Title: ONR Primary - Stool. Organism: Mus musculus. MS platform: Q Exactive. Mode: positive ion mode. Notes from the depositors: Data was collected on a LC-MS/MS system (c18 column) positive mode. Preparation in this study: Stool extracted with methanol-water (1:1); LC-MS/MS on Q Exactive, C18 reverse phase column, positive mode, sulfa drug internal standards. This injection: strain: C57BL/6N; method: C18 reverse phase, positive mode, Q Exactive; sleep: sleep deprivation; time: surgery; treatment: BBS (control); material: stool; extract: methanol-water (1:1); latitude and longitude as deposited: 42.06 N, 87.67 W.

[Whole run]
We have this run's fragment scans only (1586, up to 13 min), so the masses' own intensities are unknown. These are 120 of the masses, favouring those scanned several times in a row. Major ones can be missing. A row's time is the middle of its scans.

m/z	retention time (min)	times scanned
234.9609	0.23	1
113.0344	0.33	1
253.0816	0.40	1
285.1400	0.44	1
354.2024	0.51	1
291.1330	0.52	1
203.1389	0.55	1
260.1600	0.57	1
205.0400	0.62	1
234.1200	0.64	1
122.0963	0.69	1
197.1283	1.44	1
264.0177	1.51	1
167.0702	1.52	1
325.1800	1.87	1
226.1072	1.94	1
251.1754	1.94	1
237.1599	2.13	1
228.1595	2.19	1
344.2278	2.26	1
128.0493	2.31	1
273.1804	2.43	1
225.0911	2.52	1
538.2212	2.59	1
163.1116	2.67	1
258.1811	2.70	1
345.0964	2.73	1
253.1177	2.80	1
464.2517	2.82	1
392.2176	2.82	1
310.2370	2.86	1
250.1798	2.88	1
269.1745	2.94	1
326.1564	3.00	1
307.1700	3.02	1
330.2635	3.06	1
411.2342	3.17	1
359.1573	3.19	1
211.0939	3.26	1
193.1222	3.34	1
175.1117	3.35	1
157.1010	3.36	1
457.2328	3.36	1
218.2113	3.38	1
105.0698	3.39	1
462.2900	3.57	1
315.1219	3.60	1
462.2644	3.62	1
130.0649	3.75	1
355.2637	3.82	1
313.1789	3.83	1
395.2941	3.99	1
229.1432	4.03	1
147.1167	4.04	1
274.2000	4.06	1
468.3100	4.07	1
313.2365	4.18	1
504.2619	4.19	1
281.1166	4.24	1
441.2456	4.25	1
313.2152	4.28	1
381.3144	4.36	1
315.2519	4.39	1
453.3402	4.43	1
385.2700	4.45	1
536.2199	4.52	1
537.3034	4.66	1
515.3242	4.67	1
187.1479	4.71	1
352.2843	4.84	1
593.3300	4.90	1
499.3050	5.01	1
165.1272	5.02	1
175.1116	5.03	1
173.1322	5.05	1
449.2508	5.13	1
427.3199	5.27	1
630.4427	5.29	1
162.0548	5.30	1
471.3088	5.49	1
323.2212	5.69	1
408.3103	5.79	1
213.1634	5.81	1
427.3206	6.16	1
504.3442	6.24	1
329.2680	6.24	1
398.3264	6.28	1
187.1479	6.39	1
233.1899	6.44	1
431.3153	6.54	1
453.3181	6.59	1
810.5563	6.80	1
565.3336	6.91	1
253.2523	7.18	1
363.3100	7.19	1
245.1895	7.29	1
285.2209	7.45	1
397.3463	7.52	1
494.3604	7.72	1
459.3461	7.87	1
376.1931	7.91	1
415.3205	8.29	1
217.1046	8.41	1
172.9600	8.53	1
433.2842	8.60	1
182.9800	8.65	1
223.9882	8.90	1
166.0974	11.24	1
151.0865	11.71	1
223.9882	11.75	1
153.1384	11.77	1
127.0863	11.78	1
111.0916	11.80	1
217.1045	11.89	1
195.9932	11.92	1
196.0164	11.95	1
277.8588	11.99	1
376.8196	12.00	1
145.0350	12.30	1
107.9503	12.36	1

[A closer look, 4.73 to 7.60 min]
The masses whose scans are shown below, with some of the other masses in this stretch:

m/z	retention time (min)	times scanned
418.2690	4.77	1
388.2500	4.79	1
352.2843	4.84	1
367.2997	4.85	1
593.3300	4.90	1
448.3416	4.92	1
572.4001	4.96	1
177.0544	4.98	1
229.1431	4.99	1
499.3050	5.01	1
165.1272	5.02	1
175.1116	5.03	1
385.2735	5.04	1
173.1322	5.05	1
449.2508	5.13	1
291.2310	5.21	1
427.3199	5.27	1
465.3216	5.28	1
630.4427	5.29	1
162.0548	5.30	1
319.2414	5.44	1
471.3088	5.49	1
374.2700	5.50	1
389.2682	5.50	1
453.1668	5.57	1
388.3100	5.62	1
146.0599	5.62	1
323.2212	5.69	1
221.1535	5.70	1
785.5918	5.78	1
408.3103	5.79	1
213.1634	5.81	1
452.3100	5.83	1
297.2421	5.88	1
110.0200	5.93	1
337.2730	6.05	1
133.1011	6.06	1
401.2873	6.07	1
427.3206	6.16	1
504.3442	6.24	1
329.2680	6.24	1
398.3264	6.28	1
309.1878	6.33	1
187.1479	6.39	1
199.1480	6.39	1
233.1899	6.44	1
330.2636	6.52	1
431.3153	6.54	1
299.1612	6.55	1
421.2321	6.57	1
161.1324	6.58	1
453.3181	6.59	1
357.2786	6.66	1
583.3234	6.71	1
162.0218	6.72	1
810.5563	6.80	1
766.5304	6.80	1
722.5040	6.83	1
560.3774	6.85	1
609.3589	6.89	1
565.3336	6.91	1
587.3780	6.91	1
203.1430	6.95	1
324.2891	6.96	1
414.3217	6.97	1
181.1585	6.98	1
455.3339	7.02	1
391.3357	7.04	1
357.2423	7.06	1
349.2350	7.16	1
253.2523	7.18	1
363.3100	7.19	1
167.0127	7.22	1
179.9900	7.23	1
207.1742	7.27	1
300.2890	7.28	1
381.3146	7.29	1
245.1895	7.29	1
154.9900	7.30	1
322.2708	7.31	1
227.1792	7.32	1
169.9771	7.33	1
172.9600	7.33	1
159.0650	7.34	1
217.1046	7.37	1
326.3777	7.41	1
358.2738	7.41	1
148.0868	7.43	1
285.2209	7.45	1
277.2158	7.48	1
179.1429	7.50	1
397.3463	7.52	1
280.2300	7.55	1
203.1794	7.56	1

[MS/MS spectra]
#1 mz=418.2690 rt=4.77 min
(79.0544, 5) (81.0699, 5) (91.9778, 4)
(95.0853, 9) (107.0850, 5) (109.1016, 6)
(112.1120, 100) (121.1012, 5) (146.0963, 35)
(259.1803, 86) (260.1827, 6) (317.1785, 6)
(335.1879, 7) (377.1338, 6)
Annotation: Ion formula probably C23H36N3O4+. Estimated probability 0.64.
Peak formulas, by exact mass:
- 79.0544 C6H7+
- 81.0699 C6H9+
- 95.0853 C7H11+
- 107.0850 C8H11+
- 109.1016 C8H13+
- 112.1120 C7H14N+
- 121.1012 C9H13+
- 146.0963 C10H12N+
- 259.1803 C16H23N2O+ (C7H13NO3 lost)

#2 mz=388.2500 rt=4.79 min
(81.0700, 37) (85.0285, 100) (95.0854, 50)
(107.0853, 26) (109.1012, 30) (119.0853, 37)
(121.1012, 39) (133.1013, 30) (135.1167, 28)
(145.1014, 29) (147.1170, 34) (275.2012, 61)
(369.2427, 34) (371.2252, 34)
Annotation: Ion formula probably C20H38NO4S+. This scan alone may not settle the call. Estimated probability 0.75.
Peak formulas, by exact mass:
- 81.0700 C6H9+
- 85.0285 C4H5O2+
- 95.0854 C7H11+
- 107.0853 C8H11+
- 109.1012 C8H13+
- 119.0853 C9H11+
- 121.1012 C9H13+
- 133.1013 C10H13+
- 135.1167 C10H15+
- 145.1014 C11H13+
- 147.1170 C11H15+
- 275.2012 C18H27O2+
- 371.2252 C20H35O4S+ (NH3 lost)

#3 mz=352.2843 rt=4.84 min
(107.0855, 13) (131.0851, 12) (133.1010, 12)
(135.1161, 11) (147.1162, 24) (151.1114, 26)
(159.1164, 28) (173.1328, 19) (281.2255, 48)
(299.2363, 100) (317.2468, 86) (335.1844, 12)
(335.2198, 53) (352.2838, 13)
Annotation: Ion C21H38NO3+, likely [M+NH4]+ of C21H34O3; structure open. Estimated probability 0.89. Likely class: Steroids and steroid derivatives.
Peak formulas, by exact mass:
- 107.0855 C8H11+
- 131.0851 C10H11+
- 133.1010 C10H13+
- 135.1161 C10H15+
- 147.1162 C11H15+
- 151.1114 C10H15O+
- 159.1164 C12H15+
- 173.1328 C13H17+
- 281.2255 C21H29+
- 299.2363 C21H31O+ (2 H2O + NH3 lost)
- 317.2468 C21H33O2+ (H2O + NH3 lost)
- 352.2838 precursor
Possible structures for C21H34O3 [M+NH4]+ (probability):
- 5alpha-pregnan-3alpha,11beta-diol-20-one, CC(=O)C1CCC2C3CCC4CC(O)CCC4(C)C3C(O)CC12C, p=0.14
- CC(=O)C1CCC2C3CC(O)C4CC(O)CCC4(C)C3CCC12C, p=0.10
- 3alpha,12alpha-Dihydroxy-5beta-pregnan-20-one, CC(=O)C1CCC2C3CCC4CC(O)CCC4(C)C3CC(O)C12C, p=0.04
- CC(=O)C1(O)CCC2C3CCC4CC(O)CCC4(C)C3CCC21C, p=0.04
- none of these, p=0.68

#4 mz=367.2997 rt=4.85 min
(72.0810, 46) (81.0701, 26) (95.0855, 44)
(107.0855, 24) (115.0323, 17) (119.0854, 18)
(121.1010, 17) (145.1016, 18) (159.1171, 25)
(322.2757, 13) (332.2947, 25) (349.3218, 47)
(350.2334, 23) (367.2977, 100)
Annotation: Fragments with one fitting formula: 159.1171 C12H15+, 145.1016 C11H13+, 121.1010 C9H13+, 119.0854 C9H11+, 107.0855 C8H11+, 95.0855 C7H11+, 81.0701 C6H9+, 72.0810 C4H10N+.

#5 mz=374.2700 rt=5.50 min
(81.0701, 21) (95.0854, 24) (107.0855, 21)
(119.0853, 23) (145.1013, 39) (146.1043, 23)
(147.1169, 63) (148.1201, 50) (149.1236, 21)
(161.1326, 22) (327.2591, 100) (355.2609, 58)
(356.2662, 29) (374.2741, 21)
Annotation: Fragments with one fitting formula: 161.1326 C12H17+, 147.1169 C11H15+, 145.1013 C11H13+, 119.0853 C9H11+, 107.0855 C8H11+, 95.0854 C7H11+, 81.0701 C6H9+.

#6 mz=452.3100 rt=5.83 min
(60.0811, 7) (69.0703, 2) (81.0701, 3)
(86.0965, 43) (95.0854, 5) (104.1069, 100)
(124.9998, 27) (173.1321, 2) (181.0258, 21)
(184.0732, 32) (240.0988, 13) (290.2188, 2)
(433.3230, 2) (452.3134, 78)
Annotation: Fragments with one fitting formula: 104.1069 C5H14NO+, 86.0965 C5H12N+, 60.0811 C3H10N+. Commonly read as 104.1069 (choline), though other structures fit.

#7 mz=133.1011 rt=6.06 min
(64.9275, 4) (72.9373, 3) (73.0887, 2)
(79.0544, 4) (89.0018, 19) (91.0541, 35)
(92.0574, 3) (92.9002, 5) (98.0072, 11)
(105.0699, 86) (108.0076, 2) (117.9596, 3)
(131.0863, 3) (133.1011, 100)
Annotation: Ion C10H13+, likely [M+H-H2O]+ of C10H14O; structure open. This scan alone may not settle the call. Estimated probability 0.89.
Peak formulas, by exact mass:
- 79.0544 C6H7+ (C4H6 lost)
- 91.0541 C7H7+ (C3H6 lost)
- 105.0699 C8H9+ (C2H4 lost)
- 133.1011 precursor
Possible structures for C10H14O [M+H-H2O]+ (probability):
- 4-tert-Butylphenol, CC(C)(C)c1ccc(O)cc1, p=0.12
- p-Cymen-8-ol, Cc1ccc(C(C)(C)O)cc1, p=0.04
- Cuminyl alcohol, CC(C)c1ccc(CO)cc1, p=0.03
- none of these, p=0.81

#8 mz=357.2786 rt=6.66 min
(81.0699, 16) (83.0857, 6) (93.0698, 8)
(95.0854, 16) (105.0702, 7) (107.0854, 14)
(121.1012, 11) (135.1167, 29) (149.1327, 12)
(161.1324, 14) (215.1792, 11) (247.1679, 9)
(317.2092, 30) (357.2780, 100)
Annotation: Ion formula C24H37O2+; adduct and structure open. Estimated probability 1.00. Likely class: Steroids and steroid derivatives.
Peak formulas, by exact mass:
- 81.0699 C6H9+
- 83.0857 C6H11+
- 93.0698 C7H9+
- 95.0854 C7H11+
- 105.0702 C8H9+
- 107.0854 C8H11+
- 121.1012 C9H13+
- 135.1167 C10H15+
- 149.1327 C11H17+
- 161.1324 C12H17+ (C12H20O2 lost)
- 215.1792 C16H23+ (C8H14O2 lost)
- 357.2780 precursor

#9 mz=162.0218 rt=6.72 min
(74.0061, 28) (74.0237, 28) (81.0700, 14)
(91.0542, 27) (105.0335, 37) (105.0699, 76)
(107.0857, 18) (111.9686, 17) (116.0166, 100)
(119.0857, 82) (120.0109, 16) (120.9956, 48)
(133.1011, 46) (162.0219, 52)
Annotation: Ion formula C5H8NO3S+; adduct and structure open.

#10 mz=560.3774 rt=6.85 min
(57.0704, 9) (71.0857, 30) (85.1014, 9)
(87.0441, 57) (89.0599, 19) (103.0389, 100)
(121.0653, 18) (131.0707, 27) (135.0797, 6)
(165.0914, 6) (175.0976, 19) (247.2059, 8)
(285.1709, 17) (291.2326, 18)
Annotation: Tentatively CCCCCCCCCc1ccc(OCCOCCOCCOCCOCCOCCOCC(=O)O)cc1 or a related isomer (C29H50O9, [M+NH4]+). Estimated probability 0.52.
Peak formulas, by exact mass:
- 57.0704 C4H9+
- 71.0857 C5H11+
- 85.1014 C6H13+
- 87.0441 C4H7O2+
- 89.0599 C4H9O2+
- 103.0389 C4H7O3+
- 121.0653 C8H9O+
- 131.0707 C6H11O3+
- 135.0797 C9H11O+
- 165.0914 C10H13O2+
- 247.2059 C17H27O+
- 291.2326 C19H31O2+
Possible structures for C29H50O9 [M+NH4]+ (probability):
- CCCCCCCCCc1ccc(OCCOCCOCCOCCOCCOCCOCC(=O)O)cc1, p=0.36
- CCC(C)CCC(CC)c1ccc(OCCOCCOCCOCCOCCOCCOCC(=O)O)cc1, p=0.08
- none of these, p=0.56

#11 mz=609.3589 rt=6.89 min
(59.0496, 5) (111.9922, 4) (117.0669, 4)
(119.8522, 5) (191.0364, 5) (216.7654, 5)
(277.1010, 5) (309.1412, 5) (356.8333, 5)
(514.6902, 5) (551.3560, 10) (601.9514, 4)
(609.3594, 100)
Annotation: Ion formula C31H54NaO10+; adduct and structure open. This ion alone may not settle the call.

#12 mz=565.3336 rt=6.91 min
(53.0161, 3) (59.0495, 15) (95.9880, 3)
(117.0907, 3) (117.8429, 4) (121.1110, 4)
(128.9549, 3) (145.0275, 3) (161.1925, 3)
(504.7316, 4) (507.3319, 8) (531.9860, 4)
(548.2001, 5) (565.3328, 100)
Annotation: Elutes with scan 10, and together they fit one molecule, C29H50O9, as [M+NH4]+ there and [M+Na]+ here. So this ion is probably C29H50NaO9+.

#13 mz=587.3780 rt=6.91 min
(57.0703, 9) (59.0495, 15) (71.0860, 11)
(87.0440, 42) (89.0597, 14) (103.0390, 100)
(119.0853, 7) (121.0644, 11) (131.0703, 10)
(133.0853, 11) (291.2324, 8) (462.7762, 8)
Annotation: [M+H]+ of C31H54O10, probably CCCCCCCCCc1ccc(OCCOCCOCCOCCOCCOCCOCCOCC(=O)O)cc1. Estimated probability 0.74. Likely class: Phenol ethers.
Peak formulas, by exact mass:
- 57.0703 C4H9+
- 59.0495 C3H7O+
- 71.0860 C5H11+
- 87.0440 C4H7O2+
- 89.0597 C4H9O2+
- 103.0390 C4H7O3+
- 119.0853 C9H11+
- 121.0644 C8H9O+
- 131.0703 C6H11O3+
- 133.0853 C6H13O3+
- 291.2324 C19H31O2+
Possible structures for C31H54O10 [M+H]+ (probability):
- CCCCCCCCCc1ccc(OCCOCCOCCOCCOCCOCCOCCOCC(=O)O)cc1, p=0.74
- none of these, p=0.26

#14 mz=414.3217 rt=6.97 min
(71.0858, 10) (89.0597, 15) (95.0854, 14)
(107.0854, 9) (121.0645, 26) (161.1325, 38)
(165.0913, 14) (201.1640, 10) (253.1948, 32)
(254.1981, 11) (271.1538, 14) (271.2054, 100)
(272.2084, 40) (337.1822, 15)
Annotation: Ion formula probably C23H44NO5+. This scan alone may not settle the call. Much of the strong signal is not assigned to this ion.

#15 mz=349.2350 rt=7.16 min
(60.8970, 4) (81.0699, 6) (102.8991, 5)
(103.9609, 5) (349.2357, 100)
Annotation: Ion formula probably C19H34NaO4+. This ion alone may not settle the call.

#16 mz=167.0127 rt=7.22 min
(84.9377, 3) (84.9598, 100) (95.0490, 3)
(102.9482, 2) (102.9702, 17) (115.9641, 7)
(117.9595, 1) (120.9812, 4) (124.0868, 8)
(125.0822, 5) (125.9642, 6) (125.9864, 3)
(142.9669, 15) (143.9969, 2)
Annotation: Likely inorganic or metal-containing ion. Estimated probability 0.80.

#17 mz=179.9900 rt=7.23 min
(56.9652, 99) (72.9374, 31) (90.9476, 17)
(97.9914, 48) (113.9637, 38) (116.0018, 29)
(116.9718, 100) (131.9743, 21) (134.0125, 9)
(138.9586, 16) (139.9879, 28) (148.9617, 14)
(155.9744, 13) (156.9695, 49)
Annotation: Likely inorganic or metal-containing ion. Estimated probability 0.80.

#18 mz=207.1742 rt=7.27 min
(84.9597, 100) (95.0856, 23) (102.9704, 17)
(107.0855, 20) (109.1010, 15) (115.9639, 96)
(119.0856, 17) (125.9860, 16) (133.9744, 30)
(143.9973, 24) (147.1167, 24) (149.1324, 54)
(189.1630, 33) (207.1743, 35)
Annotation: Ion formula C14H23O+; adduct and structure open. Much of the strong signal is not assigned to this ion.

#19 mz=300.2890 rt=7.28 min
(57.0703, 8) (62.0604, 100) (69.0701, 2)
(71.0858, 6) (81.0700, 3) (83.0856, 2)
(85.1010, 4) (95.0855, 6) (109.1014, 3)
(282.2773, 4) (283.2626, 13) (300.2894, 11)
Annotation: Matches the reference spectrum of Palmitoylethanolamide. Formula C18H37NO2, ion [M+H]+, structure C(CCCCCCCCCCCCC)CC(=O)NCCO. Chain isomers are possible. Class: Carboximidic acids and derivatives.
Peak formulas, by exact mass:
- 57.0703 C4H9+
- 62.0604 C2H8NO+
- 69.0701 C5H9+
- 71.0858 C5H11+
- 81.0700 C6H9+
- 83.0856 C6H11+
- 85.1010 C6H13+
- 95.0855 C7H11+
- 109.1014 C8H13+
- 283.2626 C18H35O2+ (NH3 lost)
- 300.2894 precursor

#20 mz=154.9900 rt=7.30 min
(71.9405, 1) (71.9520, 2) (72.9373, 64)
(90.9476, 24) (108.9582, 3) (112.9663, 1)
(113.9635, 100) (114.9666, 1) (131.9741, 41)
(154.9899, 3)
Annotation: Likely inorganic or metal-containing ion. Estimated probability 0.80.

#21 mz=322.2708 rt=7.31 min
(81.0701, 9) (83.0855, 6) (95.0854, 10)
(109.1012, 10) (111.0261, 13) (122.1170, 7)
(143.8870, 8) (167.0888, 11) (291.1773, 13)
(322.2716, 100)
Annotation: Appears at about the same time as scan 19, and together they fit one molecule, C18H37NO2, as [M+H]+ there and [M+Na]+ here. So this ion is probably C18H37NNaO2+.

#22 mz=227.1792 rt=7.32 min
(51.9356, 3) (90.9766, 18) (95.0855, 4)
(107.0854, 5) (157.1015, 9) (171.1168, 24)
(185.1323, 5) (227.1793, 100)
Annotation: Ion formula C17H23+; adduct and structure open. This scan alone may not settle the call. Estimated probability 0.98.
Peak formulas, by exact mass:
- 95.0855 C7H11+ (C10H12 lost)
- 107.0854 C8H11+ (C9H12 lost)
- 157.1015 C12H13+ (C5H10 lost)
- 171.1168 C13H15+ (C4H8 lost)
- 185.1323 C14H17+ (C3H6 lost)
- 227.1793 precursor

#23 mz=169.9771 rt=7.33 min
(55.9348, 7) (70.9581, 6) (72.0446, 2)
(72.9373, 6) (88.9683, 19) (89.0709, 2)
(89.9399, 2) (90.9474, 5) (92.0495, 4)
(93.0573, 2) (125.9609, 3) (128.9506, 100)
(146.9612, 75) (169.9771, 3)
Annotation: Likely inorganic or metal-containing ion. Estimated probability 0.80.

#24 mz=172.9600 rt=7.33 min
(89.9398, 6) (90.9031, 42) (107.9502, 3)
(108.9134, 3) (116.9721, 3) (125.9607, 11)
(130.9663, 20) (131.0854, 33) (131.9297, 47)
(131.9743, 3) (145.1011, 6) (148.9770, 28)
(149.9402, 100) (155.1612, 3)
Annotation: Likely inorganic or metal-containing ion. Estimated probability 0.80.

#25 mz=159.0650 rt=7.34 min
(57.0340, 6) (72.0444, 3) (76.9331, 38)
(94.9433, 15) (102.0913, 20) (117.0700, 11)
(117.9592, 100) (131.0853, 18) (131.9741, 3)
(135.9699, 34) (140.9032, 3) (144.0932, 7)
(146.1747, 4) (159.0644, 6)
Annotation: Likely inorganic or metal-containing ion. This scan alone may not settle the call. Estimated probability 0.78.

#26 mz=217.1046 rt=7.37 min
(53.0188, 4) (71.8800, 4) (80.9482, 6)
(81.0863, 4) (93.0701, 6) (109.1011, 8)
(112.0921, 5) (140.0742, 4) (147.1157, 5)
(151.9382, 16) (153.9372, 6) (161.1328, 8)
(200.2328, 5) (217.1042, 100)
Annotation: Likely inorganic or metal-containing ion. This scan alone may not settle the call. Estimated probability 0.78.

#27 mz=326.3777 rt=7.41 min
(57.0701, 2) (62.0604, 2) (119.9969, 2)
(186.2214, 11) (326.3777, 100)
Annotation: Likely Didecyl-dimethylammonium, CCCCCCCCCC[N+](C)(C)CCCCCCCCCC or a close isomer (C22H48N, [M]+). Estimated probability 0.71. Likely class: Organonitrogen compounds.
Peak formulas, by exact mass:
- 57.0701 C4H9+
- 186.2214 C12H28N+ (C10H20 lost)
- 326.3777 precursor

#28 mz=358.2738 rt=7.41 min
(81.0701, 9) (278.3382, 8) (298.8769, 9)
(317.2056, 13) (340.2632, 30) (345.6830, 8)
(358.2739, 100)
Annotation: Ion formula probably C23H36NO2+. Estimated probability 0.85.
Peak formulas, by exact mass:
- 81.0701 C6H9+
- 340.2632 C23H34NO+ (H2O lost)
- 358.2739 precursor
Possible structures for C23H35NO2 [M+H]+ (probability):
- 2-(12-hydroxy-12-methyltridecyl)-1H-quinolin-4-one, CC(C)(O)CCCCCCCCCCCc1cc(=O)c2ccccc2[nH]1, p=0.11
- C=C1C2CCC3(C(=O)CC4C5(C)CCCC4(CN(CCC)C5)C3C2)C1O, p=0.07
- CC12CCC(O)CC1CCC1C2CCC2(C)C(C3=CCC=N3)CCC12O, p=0.05
- none of these, p=0.77

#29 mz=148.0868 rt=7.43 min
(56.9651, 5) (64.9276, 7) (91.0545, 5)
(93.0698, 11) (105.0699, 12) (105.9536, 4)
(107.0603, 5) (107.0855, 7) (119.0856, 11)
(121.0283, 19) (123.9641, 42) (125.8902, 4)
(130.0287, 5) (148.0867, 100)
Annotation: Ion formula probably C8H10N3+.

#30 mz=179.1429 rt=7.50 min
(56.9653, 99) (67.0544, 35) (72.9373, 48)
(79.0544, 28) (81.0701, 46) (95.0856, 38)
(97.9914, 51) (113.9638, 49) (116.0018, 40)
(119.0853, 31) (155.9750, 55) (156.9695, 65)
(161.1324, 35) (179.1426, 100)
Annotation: Ion formula C12H19O+; adduct and structure open. This scan alone may not settle the call. Much of the strong signal is not assigned to this ion.

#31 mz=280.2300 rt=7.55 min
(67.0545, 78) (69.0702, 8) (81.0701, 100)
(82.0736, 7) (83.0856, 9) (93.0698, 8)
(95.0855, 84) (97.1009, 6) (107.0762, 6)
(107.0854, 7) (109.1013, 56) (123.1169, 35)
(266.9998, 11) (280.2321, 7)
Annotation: Fragments with one fitting formula: 69.0702 C5H9+, 67.0545 C5H7+.

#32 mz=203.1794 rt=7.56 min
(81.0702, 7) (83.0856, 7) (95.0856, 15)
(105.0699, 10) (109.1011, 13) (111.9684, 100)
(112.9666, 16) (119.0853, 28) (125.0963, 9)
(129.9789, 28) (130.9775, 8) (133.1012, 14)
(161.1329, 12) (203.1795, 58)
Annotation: Ion formula C15H23+; adduct and structure open.

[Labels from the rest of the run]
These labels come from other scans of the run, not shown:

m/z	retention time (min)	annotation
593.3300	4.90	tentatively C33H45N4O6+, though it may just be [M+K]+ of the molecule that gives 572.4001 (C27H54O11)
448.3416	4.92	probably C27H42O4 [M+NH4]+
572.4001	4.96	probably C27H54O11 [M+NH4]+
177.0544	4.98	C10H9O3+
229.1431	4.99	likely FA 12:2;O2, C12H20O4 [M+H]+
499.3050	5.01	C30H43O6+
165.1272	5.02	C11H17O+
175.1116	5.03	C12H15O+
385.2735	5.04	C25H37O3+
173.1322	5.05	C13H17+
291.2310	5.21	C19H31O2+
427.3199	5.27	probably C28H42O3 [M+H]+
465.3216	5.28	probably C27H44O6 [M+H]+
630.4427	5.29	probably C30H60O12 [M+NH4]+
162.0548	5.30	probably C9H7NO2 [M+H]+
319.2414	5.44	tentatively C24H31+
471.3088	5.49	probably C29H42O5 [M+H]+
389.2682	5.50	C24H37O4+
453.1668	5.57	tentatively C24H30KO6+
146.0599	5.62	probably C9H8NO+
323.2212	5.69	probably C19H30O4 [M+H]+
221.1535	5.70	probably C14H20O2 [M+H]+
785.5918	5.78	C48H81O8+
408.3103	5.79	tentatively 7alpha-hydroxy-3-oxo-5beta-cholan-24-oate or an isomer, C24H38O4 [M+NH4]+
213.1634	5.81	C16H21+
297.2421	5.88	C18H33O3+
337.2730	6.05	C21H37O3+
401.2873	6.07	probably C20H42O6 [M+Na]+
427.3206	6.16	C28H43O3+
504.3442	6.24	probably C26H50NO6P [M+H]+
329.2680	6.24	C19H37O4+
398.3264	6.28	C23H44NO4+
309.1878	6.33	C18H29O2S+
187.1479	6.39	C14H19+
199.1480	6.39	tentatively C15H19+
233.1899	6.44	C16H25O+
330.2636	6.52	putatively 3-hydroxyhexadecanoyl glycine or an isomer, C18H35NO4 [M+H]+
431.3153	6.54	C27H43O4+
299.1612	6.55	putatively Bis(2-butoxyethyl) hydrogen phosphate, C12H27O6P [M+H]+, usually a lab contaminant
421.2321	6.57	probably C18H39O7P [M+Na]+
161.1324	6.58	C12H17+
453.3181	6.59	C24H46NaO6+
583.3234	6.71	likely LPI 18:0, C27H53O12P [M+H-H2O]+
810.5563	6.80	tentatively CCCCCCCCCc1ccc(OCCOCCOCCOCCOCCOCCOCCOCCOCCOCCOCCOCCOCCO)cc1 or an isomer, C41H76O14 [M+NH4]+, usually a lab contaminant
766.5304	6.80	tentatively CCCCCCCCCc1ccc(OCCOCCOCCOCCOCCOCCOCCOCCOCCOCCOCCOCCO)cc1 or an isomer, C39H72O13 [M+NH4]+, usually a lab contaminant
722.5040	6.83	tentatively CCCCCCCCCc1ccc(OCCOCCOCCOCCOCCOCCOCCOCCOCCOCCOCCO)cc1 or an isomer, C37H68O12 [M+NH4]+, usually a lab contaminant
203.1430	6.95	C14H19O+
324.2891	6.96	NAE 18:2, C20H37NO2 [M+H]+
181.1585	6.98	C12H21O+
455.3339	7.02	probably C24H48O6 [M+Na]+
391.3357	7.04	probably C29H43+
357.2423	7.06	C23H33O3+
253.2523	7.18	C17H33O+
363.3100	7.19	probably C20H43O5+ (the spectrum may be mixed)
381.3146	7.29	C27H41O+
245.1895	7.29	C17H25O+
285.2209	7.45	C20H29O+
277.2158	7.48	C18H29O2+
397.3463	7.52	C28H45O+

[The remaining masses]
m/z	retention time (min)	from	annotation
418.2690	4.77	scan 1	tentatively C23H36N3O4+
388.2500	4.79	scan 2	tentatively C20H38NO4S+
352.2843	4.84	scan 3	probably C21H34O3 [M+NH4]+
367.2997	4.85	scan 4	unlabelled
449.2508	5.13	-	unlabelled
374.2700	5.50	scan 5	unlabelled
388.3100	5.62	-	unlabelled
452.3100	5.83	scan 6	unlabelled
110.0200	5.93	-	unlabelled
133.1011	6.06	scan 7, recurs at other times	probably C10H14O [M+H-H2O]+ (perhaps background, or a peak's tail)
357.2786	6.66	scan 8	C24H37O2+
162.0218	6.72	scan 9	probably C5H8NO3S+
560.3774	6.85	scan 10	tentatively CCCCCCCCCc1ccc(OCCOCCOCCOCCOCCOCCOCC(=O)O)cc1 or an isomer, C29H50O9 [M+NH4]+, usually a lab contaminant
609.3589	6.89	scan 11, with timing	probably [M+Na]+ of the molecule that gives 587.3780 (C31H54O10), usually a lab contaminant
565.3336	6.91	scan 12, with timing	probably [M+Na]+ of the molecule that gives 560.3774 (C29H50O9), usually a lab contaminant
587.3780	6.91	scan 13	likely CCCCCCCCCc1ccc(OCCOCCOCCOCCOCCOCCOCCOCC(=O)O)cc1, C31H54O10 [M+H]+, usually a lab contaminant
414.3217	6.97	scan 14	tentatively C23H44NO5+ (the spectrum may be mixed)
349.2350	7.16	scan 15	tentatively C19H34NaO4+
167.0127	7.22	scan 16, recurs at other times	probably an inorganic or metal-containing ion (perhaps background, or a peak's tail)
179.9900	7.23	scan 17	probably an inorganic or metal-containing ion
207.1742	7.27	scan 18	probably C14H23O+ (the spectrum may be mixed)
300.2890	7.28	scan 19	putatively Palmitoylethanolamide or an isomer, C18H37NO2 [M+H]+
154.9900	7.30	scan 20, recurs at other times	probably an inorganic or metal-containing ion (perhaps background, or a peak's tail)
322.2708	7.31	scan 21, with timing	probably [M+Na]+ of the molecule that gives 300.2890 (putatively Palmitoylethanolamide or an isomer)
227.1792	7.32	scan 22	probably C17H23+
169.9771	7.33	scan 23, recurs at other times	probably an inorganic or metal-containing ion (perhaps background, or a peak's tail)
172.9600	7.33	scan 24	probably an inorganic or metal-containing ion
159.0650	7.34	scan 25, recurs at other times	probably an inorganic or metal-containing ion (perhaps background, or a peak's tail)
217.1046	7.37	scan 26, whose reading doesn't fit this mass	unlabelled
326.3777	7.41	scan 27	likely Didecyl-dimethylammonium or an isomer, C22H48N [M]+, usually a lab contaminant
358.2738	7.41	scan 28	tentatively C23H36NO2+
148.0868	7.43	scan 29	tentatively C8H10N3+
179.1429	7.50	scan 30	probably C12H19O+ (the spectrum may be mixed)
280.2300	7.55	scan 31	unlabelled
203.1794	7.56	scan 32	probably C15H23+

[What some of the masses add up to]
- At 6.85 min, 2 masses probably come from one molecule, tentatively CCCCCCCCCc1ccc(OCCOCCOCCOCCOCCOCCOCC(=O)O)cc1 or an isomer (C29H50O9), usually a lab contaminant: 560.3774 [M+NH4]+ and 565.3336 [M+Na]+.
- At 6.91 min, 2 masses probably come from one molecule, likely CCCCCCCCCc1ccc(OCCOCCOCCOCCOCCOCCOCCOCC(=O)O)cc1 (C31H54O10), usually a lab contaminant: 587.3780 [M+H]+ and 609.3589 [M+Na]+.
- At 7.28 min, 2 masses probably come from one molecule, putatively Palmitoylethanolamide or an isomer (C18H37NO2): 300.2890 [M+H]+ and 322.2708 [M+Na]+.